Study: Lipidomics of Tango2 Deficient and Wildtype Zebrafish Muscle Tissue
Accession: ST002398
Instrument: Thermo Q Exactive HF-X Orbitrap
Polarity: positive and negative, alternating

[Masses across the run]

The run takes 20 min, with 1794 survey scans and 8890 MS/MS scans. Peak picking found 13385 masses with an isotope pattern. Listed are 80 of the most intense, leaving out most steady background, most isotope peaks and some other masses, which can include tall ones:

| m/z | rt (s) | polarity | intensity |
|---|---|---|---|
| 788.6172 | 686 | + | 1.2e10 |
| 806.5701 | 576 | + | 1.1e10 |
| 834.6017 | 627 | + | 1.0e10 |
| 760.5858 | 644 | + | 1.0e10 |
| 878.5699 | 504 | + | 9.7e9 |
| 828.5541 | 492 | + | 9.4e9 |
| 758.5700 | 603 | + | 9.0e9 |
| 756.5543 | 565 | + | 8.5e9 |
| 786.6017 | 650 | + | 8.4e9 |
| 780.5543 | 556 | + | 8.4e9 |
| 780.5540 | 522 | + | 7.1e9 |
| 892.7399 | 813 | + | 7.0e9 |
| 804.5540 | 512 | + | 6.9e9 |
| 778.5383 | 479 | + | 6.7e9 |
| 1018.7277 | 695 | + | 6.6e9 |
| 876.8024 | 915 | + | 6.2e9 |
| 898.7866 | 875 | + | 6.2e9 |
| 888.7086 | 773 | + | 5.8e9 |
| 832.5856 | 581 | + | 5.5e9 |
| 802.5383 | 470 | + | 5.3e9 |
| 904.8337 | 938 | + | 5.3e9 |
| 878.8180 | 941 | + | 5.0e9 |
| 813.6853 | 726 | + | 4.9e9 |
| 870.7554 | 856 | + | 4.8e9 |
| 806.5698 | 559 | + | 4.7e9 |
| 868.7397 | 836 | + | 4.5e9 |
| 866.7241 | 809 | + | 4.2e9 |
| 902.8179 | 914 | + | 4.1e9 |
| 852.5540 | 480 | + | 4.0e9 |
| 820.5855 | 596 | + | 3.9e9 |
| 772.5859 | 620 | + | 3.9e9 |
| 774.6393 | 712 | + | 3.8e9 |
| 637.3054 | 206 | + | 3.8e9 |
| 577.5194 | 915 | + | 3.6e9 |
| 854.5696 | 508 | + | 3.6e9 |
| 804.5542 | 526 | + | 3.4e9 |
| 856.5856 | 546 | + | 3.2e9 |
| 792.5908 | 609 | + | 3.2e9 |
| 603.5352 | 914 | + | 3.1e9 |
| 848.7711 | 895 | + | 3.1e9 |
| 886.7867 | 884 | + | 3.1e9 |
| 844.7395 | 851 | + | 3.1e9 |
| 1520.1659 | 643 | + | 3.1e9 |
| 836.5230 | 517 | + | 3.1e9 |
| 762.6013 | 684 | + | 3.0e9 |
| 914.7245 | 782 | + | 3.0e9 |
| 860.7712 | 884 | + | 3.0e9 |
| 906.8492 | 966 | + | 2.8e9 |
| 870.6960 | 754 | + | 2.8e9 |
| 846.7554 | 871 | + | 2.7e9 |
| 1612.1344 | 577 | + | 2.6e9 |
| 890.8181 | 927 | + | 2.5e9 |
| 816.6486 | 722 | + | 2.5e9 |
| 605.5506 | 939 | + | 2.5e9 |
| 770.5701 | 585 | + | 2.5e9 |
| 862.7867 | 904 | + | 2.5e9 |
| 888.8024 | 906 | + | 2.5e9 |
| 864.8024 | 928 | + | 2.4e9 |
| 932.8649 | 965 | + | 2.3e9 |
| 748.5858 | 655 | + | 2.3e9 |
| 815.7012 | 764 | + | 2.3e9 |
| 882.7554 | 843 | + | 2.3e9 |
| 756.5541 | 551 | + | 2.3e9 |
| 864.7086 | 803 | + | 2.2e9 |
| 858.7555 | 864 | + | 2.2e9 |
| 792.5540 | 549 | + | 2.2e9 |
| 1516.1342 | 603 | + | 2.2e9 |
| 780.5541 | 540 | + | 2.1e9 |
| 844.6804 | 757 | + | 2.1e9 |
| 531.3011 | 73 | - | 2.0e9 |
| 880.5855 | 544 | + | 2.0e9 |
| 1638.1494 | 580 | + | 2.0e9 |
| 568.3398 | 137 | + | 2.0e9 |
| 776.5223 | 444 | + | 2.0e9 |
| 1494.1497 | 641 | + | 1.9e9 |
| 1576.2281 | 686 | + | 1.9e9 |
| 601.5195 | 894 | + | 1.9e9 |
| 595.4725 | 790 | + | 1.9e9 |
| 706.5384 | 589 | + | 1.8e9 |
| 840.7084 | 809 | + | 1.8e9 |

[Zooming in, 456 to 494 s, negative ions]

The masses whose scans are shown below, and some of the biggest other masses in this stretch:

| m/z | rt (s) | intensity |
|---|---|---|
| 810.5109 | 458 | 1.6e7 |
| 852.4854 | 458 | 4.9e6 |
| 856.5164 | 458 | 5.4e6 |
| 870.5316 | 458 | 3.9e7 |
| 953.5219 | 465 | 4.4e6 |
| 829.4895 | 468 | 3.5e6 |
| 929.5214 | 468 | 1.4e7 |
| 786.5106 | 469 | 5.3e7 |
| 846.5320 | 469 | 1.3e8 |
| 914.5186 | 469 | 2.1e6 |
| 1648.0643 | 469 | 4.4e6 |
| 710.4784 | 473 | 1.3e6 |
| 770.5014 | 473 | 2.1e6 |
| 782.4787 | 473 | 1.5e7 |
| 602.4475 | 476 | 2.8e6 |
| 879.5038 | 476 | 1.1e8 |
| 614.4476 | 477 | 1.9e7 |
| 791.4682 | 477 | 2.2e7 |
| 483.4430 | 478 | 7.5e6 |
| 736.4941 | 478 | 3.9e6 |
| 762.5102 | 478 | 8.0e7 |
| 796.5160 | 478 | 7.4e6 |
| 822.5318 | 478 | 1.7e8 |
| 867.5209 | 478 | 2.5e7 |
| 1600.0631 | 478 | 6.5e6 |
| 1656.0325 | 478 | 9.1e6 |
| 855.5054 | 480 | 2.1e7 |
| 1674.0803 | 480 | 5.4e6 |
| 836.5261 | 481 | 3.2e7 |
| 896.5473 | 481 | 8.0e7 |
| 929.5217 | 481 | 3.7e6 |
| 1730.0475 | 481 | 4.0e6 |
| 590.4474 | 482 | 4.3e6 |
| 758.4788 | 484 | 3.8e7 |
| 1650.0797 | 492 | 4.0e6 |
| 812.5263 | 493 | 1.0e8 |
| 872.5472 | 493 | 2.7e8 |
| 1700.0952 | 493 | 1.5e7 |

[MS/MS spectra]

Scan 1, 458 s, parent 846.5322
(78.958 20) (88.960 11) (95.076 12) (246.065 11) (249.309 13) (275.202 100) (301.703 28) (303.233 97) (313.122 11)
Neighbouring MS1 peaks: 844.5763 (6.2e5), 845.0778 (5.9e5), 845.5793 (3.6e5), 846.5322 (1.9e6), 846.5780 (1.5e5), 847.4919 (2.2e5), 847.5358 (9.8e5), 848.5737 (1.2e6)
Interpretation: A weak lead: PC 38:8, C46H76NO8P, [M+HCOO]-.

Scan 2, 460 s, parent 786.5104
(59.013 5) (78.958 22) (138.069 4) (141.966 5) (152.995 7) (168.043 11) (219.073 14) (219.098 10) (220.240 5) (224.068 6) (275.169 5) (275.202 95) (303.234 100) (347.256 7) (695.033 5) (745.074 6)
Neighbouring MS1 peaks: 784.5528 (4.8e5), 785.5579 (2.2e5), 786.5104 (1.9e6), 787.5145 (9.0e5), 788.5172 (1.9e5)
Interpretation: Likely formula C45H74NO8P ([M-H]-, ion C45H73NO8P-).

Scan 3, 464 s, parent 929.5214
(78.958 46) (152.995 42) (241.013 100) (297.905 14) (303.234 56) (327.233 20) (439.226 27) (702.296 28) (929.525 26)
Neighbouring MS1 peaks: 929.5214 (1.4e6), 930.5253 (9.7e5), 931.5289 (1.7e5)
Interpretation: Level 3: PI 20:4_22:6 | C51H79O13P | [M-H]-.

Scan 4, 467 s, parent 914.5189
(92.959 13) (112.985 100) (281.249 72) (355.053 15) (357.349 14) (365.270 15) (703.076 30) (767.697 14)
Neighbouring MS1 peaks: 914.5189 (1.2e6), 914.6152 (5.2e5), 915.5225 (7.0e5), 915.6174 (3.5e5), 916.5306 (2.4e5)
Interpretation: Comes out with scan 1, and together they fit one molecule, C46H76NO8P, as [M+HCOO]- there and [M+HCOO+HCOONa]- here. So this ion is probably C48H78NNaO12P-.

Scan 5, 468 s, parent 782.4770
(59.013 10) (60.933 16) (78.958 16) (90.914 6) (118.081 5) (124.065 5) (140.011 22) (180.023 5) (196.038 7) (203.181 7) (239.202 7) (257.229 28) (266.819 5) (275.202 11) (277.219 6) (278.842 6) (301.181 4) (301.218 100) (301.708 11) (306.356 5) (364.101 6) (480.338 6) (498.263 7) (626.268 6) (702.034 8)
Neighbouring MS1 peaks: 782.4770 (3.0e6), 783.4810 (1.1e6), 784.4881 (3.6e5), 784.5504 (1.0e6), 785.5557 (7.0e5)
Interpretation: The fragments point to phosphatidylethanolamine: PE 20:5_20:5, C45H70NO8P, [M-H]-.

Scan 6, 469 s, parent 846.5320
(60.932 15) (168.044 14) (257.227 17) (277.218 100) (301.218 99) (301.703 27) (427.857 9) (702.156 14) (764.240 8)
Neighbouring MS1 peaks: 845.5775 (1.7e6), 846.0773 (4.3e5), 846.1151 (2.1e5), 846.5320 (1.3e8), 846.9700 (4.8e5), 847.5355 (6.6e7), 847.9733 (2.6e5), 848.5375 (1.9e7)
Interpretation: Likely formula C46H76NO8P ([M+HCOO]-, ion C47H77NO10P-). Likely class: Glycerophospholipids.

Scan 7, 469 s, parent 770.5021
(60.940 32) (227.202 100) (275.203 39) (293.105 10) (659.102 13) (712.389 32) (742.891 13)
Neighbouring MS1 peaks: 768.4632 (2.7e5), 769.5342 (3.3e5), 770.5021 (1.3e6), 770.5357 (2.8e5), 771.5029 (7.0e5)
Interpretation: Best ion formula, uncertain: C41H73NO10P-. This scan alone may not settle the call.

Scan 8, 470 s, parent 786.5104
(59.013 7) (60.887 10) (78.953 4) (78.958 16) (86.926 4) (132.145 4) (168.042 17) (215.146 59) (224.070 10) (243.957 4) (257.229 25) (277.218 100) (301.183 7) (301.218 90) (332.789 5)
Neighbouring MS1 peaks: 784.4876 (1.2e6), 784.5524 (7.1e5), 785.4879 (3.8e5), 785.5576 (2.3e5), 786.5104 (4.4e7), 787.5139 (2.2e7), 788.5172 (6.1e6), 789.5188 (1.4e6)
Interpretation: Likely formula C45H74NO8P ([M-H]-, ion C45H73NO8P-). Likely class: Glycerophospholipids.
Ranked candidates for C45H74NO8P [M-H]-: CCC=CCC=CCC=CCC=CCC=CCCCC(=O)OC(COC(=O)CCCCC=CCC=CCC=CCCCCC)COP(=O)(O)OCCN(C)C: 18% | CCC=CCC=CCC=CCC=CCC=CCCCC(=O)OCC(COP(=O)(O)OCCN(C)C)OC(=O)CCCCCCCC=CCC=CCC=CCC: 17% | not listed: 65%

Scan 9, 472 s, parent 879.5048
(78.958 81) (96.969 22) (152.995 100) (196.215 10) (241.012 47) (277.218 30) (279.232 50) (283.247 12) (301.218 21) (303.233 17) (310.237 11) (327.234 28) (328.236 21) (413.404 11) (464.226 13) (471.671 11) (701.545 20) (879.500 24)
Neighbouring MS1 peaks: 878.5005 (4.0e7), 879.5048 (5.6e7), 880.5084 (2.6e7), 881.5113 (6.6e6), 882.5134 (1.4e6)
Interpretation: PI 18:3_20:4, C47H77O13P, [M-H]-; phosphatidylinositol by its class-specific fragments.

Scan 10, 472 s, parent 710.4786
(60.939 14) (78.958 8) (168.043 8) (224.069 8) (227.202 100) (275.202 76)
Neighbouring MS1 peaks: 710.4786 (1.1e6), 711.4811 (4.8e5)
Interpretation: Best ion formula, uncertain: C39H69NO8P-.

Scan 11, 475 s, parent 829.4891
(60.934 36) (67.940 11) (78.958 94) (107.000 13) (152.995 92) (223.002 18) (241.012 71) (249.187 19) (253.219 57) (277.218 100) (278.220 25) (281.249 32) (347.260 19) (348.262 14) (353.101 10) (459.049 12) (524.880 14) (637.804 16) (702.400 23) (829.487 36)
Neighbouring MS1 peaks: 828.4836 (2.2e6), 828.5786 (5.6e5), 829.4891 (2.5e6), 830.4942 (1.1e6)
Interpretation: PI 16:1_18:3, C43H75O13P, [M-H]-; phosphatidylinositol by its class-specific fragments.

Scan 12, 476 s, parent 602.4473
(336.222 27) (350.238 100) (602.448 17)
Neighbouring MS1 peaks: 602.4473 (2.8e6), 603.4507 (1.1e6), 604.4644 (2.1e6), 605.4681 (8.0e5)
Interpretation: Best ion formula, uncertain: C33H64NO6S-.
Ranked candidates for C33H65NO6S [M-H]-: CCCCCCC=CCCCCCCC(O)C(=O)N(CC(O)CCCCCCCCCCCCCC)CS(=O)(=O)O: 8% | CCCCCCCCC=CCCCCC(O)C(=O)NC(CS(=O)(=O)O)C(O)CCCCCCCCCCCCCC: 3% | not listed: 89%

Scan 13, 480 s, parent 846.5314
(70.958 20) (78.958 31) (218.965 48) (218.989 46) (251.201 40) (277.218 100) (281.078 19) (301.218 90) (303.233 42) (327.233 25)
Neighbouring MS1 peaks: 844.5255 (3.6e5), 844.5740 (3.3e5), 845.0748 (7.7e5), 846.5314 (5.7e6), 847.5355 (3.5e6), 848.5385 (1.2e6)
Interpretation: Likely the lipid PC 38:8 (C46H76NO8P, [M+HCOO]-).

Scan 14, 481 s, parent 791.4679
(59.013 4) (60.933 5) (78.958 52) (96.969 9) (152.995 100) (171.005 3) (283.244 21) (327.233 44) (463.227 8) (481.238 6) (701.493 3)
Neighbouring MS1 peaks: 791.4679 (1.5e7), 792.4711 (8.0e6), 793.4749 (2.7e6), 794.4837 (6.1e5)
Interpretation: Fragments are those of a phosphatidic acid. Mass fits PA 22:6_22:6, C47H69O8P, as [M-H]-.

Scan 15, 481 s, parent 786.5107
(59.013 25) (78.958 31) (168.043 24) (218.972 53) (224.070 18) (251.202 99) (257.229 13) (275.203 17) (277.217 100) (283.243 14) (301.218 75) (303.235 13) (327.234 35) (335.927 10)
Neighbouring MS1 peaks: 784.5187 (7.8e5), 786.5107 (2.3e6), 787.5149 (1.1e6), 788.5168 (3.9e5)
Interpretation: The ion is C45H73NO8P-. Likely class: Glycerophospholipids.

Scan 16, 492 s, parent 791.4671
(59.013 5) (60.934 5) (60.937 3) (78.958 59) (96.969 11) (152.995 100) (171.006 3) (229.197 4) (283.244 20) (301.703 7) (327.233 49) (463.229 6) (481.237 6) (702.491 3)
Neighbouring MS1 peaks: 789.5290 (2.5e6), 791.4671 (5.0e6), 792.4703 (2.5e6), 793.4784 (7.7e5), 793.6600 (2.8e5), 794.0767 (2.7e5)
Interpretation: Fragments are those of a phosphatidic acid. Mass fits PA 22:6_22:6, C47H69O8P, as [M-H]-. Double-bond positions are not determined.

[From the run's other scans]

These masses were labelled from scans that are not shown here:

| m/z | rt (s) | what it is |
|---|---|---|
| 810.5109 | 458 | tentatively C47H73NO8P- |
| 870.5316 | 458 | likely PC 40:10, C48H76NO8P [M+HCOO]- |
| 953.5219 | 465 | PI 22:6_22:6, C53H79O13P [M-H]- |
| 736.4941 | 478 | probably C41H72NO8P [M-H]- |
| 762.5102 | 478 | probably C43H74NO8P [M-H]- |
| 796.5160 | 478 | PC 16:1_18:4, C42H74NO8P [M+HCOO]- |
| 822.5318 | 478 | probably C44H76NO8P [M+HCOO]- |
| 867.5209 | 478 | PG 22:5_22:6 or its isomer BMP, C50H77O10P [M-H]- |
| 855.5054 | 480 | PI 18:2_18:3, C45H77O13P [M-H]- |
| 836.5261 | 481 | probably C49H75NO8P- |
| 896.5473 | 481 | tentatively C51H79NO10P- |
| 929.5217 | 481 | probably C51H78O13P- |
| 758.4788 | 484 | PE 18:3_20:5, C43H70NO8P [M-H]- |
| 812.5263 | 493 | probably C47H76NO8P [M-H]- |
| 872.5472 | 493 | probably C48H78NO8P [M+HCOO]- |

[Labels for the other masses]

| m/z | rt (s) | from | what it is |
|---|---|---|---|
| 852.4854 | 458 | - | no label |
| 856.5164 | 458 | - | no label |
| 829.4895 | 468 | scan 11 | PI 16:1_18:3, C43H75O13P [M-H]- |
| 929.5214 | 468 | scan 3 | PI 20:4_22:6, C51H79O13P [M-H]- |
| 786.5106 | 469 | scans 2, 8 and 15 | probably C45H74NO8P [M-H]- |
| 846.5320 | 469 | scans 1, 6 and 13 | likely PC 38:8, C46H76NO8P [M+HCOO]- |
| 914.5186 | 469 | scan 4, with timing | probably [M+HCOO+HCOONa]- of the molecule that gives 846.5320 (likely PC 38:8) |
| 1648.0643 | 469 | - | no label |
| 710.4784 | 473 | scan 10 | tentatively C39H69NO8P- |
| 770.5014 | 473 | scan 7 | tentatively C41H73NO10P- |
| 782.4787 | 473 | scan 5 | PE 20:5_20:5, C45H70NO8P [M-H]- |
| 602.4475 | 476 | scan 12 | tentatively C33H64NO6S- |
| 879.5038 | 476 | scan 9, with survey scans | probably an isotope peak of 878.5004, and not the ion that its scan alone suggests |
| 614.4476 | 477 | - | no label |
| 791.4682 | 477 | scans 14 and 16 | PA 22:6_22:6, C47H69O8P [M-H]- |
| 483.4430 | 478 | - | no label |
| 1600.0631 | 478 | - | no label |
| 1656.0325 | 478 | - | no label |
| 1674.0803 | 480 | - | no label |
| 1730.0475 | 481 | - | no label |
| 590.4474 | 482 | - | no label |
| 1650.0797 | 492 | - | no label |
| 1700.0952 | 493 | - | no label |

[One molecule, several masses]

- At 469 s, 2 masses probably come from one molecule, likely PC 38:8 (C46H76NO8P): 846.5320 [M+HCOO]- and 914.5186 [M+HCOO+HCOONa]-.